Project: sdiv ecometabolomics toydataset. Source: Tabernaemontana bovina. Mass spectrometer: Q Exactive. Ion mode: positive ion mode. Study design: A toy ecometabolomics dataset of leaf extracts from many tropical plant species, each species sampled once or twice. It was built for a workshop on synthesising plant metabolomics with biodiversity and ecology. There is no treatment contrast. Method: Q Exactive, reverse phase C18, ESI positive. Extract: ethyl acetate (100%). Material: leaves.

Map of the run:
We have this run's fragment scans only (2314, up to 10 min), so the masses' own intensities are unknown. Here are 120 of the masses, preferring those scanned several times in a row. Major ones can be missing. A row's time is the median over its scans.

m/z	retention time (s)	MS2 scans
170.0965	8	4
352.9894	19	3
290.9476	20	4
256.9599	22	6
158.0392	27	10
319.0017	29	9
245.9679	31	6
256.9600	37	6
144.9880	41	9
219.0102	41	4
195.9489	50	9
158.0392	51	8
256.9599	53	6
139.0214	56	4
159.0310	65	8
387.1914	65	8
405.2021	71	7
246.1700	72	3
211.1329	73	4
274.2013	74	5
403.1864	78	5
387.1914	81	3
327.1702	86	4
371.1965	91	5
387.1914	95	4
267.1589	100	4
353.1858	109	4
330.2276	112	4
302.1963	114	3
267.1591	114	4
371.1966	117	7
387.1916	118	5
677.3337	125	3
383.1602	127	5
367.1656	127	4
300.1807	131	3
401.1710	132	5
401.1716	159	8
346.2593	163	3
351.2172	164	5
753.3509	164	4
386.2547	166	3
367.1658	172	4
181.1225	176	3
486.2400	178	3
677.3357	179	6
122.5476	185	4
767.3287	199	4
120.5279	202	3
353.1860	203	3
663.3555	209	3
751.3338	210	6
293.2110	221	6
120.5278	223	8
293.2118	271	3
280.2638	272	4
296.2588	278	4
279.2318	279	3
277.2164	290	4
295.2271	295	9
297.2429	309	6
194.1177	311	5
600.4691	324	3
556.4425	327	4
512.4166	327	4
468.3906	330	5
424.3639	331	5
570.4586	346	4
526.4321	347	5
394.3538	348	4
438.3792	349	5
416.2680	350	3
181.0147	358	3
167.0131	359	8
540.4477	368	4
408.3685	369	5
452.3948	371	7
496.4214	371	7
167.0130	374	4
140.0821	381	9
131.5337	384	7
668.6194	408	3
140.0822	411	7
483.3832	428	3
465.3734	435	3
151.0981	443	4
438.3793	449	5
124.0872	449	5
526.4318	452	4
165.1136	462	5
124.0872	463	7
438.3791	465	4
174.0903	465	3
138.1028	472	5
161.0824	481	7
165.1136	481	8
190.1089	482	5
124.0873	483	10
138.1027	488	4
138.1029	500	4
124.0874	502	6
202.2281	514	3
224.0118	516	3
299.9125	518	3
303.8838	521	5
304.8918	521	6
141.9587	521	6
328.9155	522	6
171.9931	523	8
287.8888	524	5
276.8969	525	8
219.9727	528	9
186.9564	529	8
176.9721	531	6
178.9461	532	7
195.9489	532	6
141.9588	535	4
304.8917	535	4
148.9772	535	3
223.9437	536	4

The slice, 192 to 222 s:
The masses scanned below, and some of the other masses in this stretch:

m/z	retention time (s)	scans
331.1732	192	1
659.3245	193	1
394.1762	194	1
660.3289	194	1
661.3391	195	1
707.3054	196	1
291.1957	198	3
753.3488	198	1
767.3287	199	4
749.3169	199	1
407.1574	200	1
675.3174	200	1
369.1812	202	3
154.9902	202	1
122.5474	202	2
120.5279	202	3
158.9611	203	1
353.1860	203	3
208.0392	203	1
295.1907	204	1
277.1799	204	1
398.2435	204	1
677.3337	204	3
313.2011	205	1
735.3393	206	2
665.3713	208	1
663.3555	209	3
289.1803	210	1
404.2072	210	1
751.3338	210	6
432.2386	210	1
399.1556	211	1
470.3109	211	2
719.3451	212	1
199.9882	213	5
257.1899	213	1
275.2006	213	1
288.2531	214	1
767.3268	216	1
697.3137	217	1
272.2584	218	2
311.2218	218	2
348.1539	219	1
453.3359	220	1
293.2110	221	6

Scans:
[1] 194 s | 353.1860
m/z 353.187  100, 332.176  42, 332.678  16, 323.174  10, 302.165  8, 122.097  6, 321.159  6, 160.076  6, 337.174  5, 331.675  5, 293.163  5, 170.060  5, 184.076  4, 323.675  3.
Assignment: Ion C21H25N2O3+, likely [M+H]+ of C21H24N2O3; structure open.

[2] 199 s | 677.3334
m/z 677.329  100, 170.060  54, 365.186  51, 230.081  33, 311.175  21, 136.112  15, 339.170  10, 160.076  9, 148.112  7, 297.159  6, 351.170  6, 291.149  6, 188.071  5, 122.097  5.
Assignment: Low-mass fragments fit 148.112 C10H14N+, 136.112 C9H14N+, 122.097 C8H12N+.

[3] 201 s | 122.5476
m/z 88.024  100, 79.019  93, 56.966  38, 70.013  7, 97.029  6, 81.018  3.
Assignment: Not annotated.

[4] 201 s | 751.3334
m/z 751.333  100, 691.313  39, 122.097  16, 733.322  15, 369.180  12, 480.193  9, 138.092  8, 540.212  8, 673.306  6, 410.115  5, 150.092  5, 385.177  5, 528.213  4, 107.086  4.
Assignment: Tentative formulas, best first: C29H55N2O20+, score 0.21. Losses from the precursor: H2O to 733.322, C2H4O2 to 691.313. Low-mass fragments fit 122.097 C8H12N+, 107.086 C8H11+.

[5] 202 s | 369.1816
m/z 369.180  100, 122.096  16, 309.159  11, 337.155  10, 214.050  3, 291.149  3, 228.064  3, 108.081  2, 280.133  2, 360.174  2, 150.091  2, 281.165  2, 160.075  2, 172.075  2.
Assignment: Ion C21H25N2O4+, likely [M+H]+ of C21H24N2O4; structure open.
Peak assignments:
369.180 C21H25N2O4+ (precursor)
337.155 C20H21N2O3+ (CH4O lost)
309.159 C19H21N2O2+ (C2H4O2 lost)
291.149 C19H19N2O+ (C2H6O3 lost)
281.165 C18H21N2O+ (C3H4O3 lost)
280.133 C18H18NO2+ (C3H7NO2 lost)
214.050 C12H8NO3+ (C9H17NO lost)
160.075 C10H10NO+
150.091 C9H12NO+
122.096 C8H12N+
108.081 C7H10N+

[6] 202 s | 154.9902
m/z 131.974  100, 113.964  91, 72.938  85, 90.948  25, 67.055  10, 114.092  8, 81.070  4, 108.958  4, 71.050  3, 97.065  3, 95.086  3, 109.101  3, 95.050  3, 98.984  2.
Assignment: Likely inorganic or metal-containing ion.

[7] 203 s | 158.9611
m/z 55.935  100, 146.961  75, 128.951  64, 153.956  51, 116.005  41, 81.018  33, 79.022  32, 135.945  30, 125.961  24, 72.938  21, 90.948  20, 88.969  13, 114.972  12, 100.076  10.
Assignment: Likely inorganic or metal-containing ion.

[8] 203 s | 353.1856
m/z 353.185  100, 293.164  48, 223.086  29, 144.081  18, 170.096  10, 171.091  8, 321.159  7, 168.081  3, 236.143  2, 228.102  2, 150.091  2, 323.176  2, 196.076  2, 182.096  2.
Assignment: The ion is C21H25N2O3+.
Peak assignments:
353.185 C21H25N2O3+ (precursor)
323.176 C20H23N2O2+ (CH2O lost)
321.159 C20H21N2O2+ (CH4O lost)
228.102 C14H14NO2+ (C7H11NO lost)
223.086 C14H11N2O+ (C7H14O2 lost)
171.091 C11H11N2+ (C10H14O3 lost)
170.096 C12H12N+ (C9H13NO3 lost)
168.081 C12H10N+ (C9H15NO3 lost)
150.091 C9H12NO+
144.081 C10H10N+

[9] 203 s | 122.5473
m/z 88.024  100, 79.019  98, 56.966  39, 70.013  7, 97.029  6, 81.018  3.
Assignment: Not annotated.

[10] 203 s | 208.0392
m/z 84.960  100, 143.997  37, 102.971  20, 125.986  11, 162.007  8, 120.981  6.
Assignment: Reads as calcium adduct ion (CaC7H10N3O2+).

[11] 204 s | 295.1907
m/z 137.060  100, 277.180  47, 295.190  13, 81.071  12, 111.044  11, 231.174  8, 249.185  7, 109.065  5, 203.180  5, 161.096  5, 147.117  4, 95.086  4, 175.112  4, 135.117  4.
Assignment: The ion is C17H27O4+.
Peak assignments:
295.190 C17H27O4+ (precursor)
277.180 C17H25O3+ (H2O lost)
249.185 C16H25O2+ (CH2O2 lost)
231.174 C16H23O+ (CH2O2 + H2O lost)
203.180 C15H23+ (C2H4O4 lost)
175.112 C12H15O+ (C5H12O3 lost)
161.096 C11H13O+ (C6H14O3 lost)
147.117 C11H15+ (C6H12O4 lost)
137.060 C8H9O2+ (C9H18O2 lost)
111.044 C6H7O2+ (C11H20O2 lost)
109.065 C7H9O+ (C10H18O3 lost)
95.086 C7H11+
81.071 C6H9+

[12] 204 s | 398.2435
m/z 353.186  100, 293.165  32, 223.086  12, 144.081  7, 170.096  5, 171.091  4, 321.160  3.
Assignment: Tentative formulas, best first: C23H32N3O3+, score 0.82; C19H38NNaO4P+, score 0.11. If right, neutral C23H31N3O3, [M+H]+. Assuming C23H32N3O3+: peaks explained: 353.186 C21H25N2O3+, 293.165 C19H21N2O+, 223.086 C14H11N2O+, 170.096 C12H12N+, 144.081 C10H10N+. Losses from the precursor: C2H7N to 353.186.

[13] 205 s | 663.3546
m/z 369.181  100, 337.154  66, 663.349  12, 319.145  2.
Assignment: Ion formula probably C40H47N4O5+.
Peak assignments:
663.349 C40H47N4O5+ (precursor)
369.181 C21H25N2O4+
337.154 C20H21N2O3+

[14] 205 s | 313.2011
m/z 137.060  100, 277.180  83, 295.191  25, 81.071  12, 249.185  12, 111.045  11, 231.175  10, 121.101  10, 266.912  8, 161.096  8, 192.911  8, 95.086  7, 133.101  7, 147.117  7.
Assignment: The ion is C17H29O5+.
Peak assignments:
295.191 C17H27O4+ (H2O lost)
277.180 C17H25O3+ (2 H2O lost)
249.185 C16H25O2+ (CH2O2 + H2O lost)
231.175 C16H23O+
161.096 C11H13O+
147.117 C11H15+ (C6H14O5 lost)
137.060 C8H9O2+ (C9H20O3 lost)
133.101 C10H13+ (C7H16O5 lost)
121.101 C9H13+ (C8H16O5 lost)
111.045 C6H7O2+
95.086 C7H11+
81.071 C6H9+

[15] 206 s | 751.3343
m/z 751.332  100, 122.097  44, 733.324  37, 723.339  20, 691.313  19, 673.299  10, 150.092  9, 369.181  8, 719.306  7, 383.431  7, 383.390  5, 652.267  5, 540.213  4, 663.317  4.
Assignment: Tentative formulas, best first: C42H47N4O9+, score 0.21; C33H57N2O13P2+, score 0.20. Losses from the precursor: H2O to 733.324, CO to 723.339, C2H4O2 to 691.313. Low-mass fragments fit 122.097 C8H12N+.

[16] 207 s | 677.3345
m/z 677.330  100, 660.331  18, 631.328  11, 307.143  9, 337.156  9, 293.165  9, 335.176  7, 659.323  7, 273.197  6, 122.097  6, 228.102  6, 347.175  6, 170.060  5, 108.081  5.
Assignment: Tentative formulas, best first: C37H46FN4O7+, score 0.82; C40H45N4O6+, score 0.15. If right, neutral C37H45FN4O7, [M+H]+. Assuming C37H46FN4O7+: assigned ions: 659.323 C37H44FN4O6+, 293.165 C19H21N2O+, 228.102 C14H14NO2+, 122.097 C8H12N+, 108.081 C7H10N+. Losses from the precursor: H2O to 659.323.

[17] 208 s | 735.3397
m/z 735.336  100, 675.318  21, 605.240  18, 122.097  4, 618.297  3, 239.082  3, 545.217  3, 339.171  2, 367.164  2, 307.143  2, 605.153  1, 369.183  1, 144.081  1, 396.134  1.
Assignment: Losses from the precursor: C2H4O2 to 675.318. Low-mass fragments fit 122.097 C8H12N+.

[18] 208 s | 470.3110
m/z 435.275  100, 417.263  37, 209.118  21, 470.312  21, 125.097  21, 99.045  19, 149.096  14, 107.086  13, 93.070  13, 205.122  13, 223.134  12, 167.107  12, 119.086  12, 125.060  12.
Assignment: Ion C25H44NO7+, likely [M+NH4]+ of C25H40O7; structure open.
Peak assignments:
470.312 C25H44NO7+ (precursor)
435.275 C25H39O6+ (H2O + NH3 lost)
417.263 C25H37O5+ (2 H2O + NH3 lost)
223.134 C13H19O3+
209.118 C12H17O3+
205.122 C13H17O2+
167.107 C10H15O2+
149.096 C10H13O+
125.097 C8H13O+
125.060 C7H9O2+
119.086 C9H11+
107.086 C8H11+
99.045 C5H7O2+
93.070 C7H9+

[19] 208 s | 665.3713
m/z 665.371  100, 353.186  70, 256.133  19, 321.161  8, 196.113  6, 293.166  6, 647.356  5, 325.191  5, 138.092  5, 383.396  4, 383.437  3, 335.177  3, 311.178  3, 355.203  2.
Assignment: Ion formula probably C40H49N4O5+.
Peak assignments:
665.371 C40H49N4O5+ (precursor)
353.186 C21H25N2O3+
335.177 C21H23N2O2+
325.191 C20H25N2O2+
321.161 C20H21N2O2+
293.166 C19H21N2O+
196.113 C14H14N+
138.092 C8H12NO+

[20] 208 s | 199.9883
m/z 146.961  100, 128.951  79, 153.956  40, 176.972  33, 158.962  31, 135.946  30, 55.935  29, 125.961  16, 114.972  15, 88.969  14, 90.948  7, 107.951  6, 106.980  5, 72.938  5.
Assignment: Likely inorganic or metal-containing ion.

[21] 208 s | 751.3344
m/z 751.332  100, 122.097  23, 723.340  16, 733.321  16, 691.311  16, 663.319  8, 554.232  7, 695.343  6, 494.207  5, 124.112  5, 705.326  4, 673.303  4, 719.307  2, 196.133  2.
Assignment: Losses from the precursor: CO to 723.340, CH4O to 719.307. Low-mass fragments fit 124.112 C8H14N+, 122.097 C8H12N+.

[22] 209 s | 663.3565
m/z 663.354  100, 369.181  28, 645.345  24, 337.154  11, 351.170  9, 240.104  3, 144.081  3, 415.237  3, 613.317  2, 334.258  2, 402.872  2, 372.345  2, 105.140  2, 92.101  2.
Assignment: Ion formula probably C40H47N4O5+.
Peak assignments:
663.354 C40H47N4O5+ (precursor)
645.345 C40H45N4O4+ (H2O lost)
613.317 C39H41N4O3+
369.181 C21H25N2O4+
351.170 C21H23N2O3+
337.154 C20H21N2O3+
144.081 C10H10N+

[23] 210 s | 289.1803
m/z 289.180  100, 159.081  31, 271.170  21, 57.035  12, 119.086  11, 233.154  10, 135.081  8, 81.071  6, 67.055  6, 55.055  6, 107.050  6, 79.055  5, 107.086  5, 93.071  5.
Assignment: The ion is C18H25O3+.
Peak assignments:
289.180 C18H25O3+ (precursor)
271.170 C18H23O2+ (H2O lost)
233.154 C15H21O2+ (C3H4O lost)
159.081 C11H11O+ (C7H14O2 lost)
135.081 C9H11O+ (C9H14O2 lost)
119.086 C9H11+ (C9H14O3 lost)
107.086 C8H11+ (C10H14O3 lost)
107.050 C7H7O+ (C11H18O2 lost)
93.071 C7H9+ (C11H16O3 lost)
81.071 C6H9+
79.055 C6H7+
67.055 C5H7+
57.035 C3H5O+
55.055 C4H7+

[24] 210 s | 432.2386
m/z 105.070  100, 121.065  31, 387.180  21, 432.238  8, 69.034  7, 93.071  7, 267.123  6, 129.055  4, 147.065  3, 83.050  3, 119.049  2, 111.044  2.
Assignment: Ion formula probably C24H34NO6+.
Peak assignments:
432.238 C24H34NO6+ (precursor)
387.180 C22H27O6+ (C2H7N lost)
267.123 C14H19O5+ (C10H15NO lost)
129.055 C6H9O3+
121.065 C8H9O+
105.070 C8H9+
93.071 C7H9+
69.034 C4H5O+

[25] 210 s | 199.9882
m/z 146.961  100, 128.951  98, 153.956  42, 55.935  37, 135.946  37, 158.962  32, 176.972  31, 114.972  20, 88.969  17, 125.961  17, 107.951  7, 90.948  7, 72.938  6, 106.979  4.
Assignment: Likely inorganic or metal-containing ion.

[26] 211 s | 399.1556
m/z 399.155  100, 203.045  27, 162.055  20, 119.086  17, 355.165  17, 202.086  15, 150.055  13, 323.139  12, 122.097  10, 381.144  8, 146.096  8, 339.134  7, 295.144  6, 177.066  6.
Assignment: Ion C21H23N2O6+, likely [M+H]+ of C21H22N2O6; structure open.
Peak assignments:
399.155 C21H23N2O6+ (precursor)
381.144 C21H21N2O5+ (H2O lost)
355.165 C20H23N2O4+ (CO2 lost)
339.134 C19H19N2O4+ (C2H4O2 lost)
323.139 C19H19N2O3+ (C2H4O3 lost)
295.144 C18H19N2O2+ (C3H4O4 lost)
203.045 C10H7N2O3+ (C11H16O3 lost)
202.086 C12H12NO2+ (C9H11NO4 lost)
177.066 C9H9N2O2+
162.055 C9H8NO2+
150.055 C8H8NO2+
146.096 C10H12N+
122.097 C8H12N+
119.086 C9H11+

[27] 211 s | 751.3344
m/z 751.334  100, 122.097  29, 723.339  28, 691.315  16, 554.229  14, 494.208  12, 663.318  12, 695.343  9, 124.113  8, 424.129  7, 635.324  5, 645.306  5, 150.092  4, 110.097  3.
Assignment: Tentative formulas, best first: C33H55N2O15S+, score 0.85; C42H47N4O9+, score 0.12. Assuming C33H55N2O15S+: fragments: 723.339 C32H55N2O14S+, 695.343 C31H55N2O13S+, 691.315 C31H51N2O13S+, 635.324 C29H51N2O11S+, 554.229 C23H40NO12S+, 150.092 C9H12NO+, 124.113 C8H14N+, 122.097 C8H12N+, 110.097 C7H12N+. Losses from the precursor: CO to 723.339, C2H4O2 to 691.315.

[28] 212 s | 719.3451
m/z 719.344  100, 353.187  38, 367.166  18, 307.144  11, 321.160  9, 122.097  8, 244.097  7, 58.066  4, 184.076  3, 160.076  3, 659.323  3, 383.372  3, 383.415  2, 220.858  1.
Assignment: Ion C42H47N4O7+, likely [M+H]+ of C42H46N4O7; structure open.
Chance of each structure for C42H46N4O7 [M+H]+:
CCC12C=CCN3CCC4(C(=C(C(=O)OC)C1)Nc1cc(O)c(C5C6OC6C6(CC)CC(C(=O)OC)=C7Nc8cc(O)ccc8C78CCN5C86)cc14)C32, p=19%
CCC12C=CCN3CCC4(C(=C(C(=O)OC)C1)Nc1cc5c(cc14)C1C(O5)C(O)C4(CC)CC(C(=O)OC)=C5Nc6cc(O)ccc6C56CCN1C64)C32, p=10%
CCC12C=CCN3CCC4(C(=C(C(=O)OC)C1)Nc1cc(O)c(C5C=CC6(CC)CC(C(=O)OC)=C7Nc8c(ccc(O)c8O)C78CCN5C68)cc14)C32 (in silico), p=3%
other, p=68%
Peak assignments:
719.344 C42H47N4O7+ (precursor)
659.323 C40H43N4O5+ (C2H4O2 lost)
367.166 C21H23N2O4+
353.187 C21H25N2O3+
321.160 C20H21N2O2+
307.144 C19H19N2O2+
244.097 C14H14NO3+
184.076 C12H10NO+
160.076 C10H10NO+
122.097 C8H12N+
58.066 C3H8N+

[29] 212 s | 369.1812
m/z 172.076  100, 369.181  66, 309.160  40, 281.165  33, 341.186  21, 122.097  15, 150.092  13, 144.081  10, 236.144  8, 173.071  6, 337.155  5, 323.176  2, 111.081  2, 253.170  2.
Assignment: The ion is C21H25N2O4+.
Peak assignments:
369.181 C21H25N2O4+ (precursor)
341.186 C20H25N2O3+ (CO lost)
337.155 C20H21N2O3+ (CH4O lost)
309.160 C19H21N2O2+ (C2H4O2 lost)
281.165 C18H21N2O+ (C3H4O3 lost)
236.144 C17H18N+ (C4H7NO4 lost)
173.071 C10H9N2O+ (C11H16O3 lost)
172.076 C11H10NO+ (C10H15NO3 lost)
150.092 C9H12NO+
144.081 C10H10N+
122.097 C8H12N+

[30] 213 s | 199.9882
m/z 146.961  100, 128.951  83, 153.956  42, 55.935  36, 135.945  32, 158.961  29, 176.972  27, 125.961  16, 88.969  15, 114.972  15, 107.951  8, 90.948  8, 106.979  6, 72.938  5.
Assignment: Likely inorganic or metal-containing ion.

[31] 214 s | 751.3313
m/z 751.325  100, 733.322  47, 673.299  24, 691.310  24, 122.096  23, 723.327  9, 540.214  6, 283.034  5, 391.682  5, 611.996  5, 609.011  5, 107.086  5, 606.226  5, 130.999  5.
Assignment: Losses from the precursor: H2O to 733.322, C2H4O2 to 691.310. Low-mass fragments fit 122.096 C8H12N+, 107.086 C8H11+.

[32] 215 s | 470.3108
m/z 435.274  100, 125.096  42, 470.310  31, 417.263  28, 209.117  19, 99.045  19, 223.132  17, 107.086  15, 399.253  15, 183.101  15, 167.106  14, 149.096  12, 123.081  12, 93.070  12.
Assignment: Ion C25H44NO7+, likely [M+NH4]+ of C25H40O7; structure open.
Peak assignments:
470.310 C25H44NO7+ (precursor)
435.274 C25H39O6+ (H2O + NH3 lost)
417.263 C25H37O5+ (2 H2O + NH3 lost)
399.253 C25H35O4+
223.132 C13H19O3+
209.117 C12H17O3+
183.101 C10H15O3+
167.106 C10H15O2+
149.096 C10H13O+
125.096 C8H13O+
123.081 C8H11O+
107.086 C8H11+
99.045 C5H7O2+
93.070 C7H9+

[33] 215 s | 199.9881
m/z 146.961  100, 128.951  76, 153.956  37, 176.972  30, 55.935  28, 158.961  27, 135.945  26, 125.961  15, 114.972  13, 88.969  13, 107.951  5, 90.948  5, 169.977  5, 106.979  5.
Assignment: Likely inorganic or metal-containing ion.

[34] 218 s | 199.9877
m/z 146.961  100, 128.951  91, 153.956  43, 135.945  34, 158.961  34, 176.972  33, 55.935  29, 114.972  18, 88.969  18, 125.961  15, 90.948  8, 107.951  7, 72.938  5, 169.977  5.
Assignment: Likely inorganic or metal-containing ion.

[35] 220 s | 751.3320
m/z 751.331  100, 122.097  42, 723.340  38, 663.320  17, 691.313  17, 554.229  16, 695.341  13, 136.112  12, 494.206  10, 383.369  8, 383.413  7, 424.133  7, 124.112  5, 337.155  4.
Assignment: Losses from the precursor: CO to 723.340, C2H4O2 to 691.313. Low-mass fragments fit 136.112 C9H14N+, 124.112 C8H14N+, 122.097 C8H12N+.

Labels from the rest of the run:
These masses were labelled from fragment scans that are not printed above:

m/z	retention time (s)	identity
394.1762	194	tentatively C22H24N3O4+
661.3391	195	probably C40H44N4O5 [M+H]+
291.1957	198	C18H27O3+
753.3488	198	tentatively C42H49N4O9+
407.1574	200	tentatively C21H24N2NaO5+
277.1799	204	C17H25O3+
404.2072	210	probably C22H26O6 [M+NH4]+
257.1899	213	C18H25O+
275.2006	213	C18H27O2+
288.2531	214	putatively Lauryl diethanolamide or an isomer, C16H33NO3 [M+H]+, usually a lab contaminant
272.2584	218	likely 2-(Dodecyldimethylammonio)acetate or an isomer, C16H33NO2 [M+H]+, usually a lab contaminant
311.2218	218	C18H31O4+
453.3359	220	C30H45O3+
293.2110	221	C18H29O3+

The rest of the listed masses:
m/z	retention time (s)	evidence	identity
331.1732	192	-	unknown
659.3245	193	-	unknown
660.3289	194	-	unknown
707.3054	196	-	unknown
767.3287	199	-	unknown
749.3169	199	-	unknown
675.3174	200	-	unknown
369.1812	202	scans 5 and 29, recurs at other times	probably C21H24N2O4 [M+H]+ (perhaps background, or a peak's tail)
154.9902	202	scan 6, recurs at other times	probably an inorganic or metal-containing ion (perhaps background, or a peak's tail)
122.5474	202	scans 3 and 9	unknown
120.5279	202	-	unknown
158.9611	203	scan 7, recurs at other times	probably an inorganic or metal-containing ion (perhaps background, or a peak's tail)
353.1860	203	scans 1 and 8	probably C21H24N2O3 [M+H]+
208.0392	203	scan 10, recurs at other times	probably a calcium adduct ion (perhaps background, or a peak's tail)
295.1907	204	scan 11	C17H27O4+
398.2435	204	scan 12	unknown
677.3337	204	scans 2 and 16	unknown
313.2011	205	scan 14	C17H29O5+
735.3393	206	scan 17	unknown
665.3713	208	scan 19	tentatively C40H49N4O5+
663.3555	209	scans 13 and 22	tentatively C40H47N4O5+
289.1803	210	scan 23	C18H25O3+
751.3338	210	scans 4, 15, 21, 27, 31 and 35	unknown
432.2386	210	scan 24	tentatively C24H34NO6+
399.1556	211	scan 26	probably C21H22N2O6 [M+H]+
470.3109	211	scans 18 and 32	probably C25H40O7 [M+NH4]+
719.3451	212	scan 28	probably C42H46N4O7 [M+H]+
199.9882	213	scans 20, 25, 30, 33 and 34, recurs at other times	probably an inorganic or metal-containing ion (perhaps background, or a peak's tail)
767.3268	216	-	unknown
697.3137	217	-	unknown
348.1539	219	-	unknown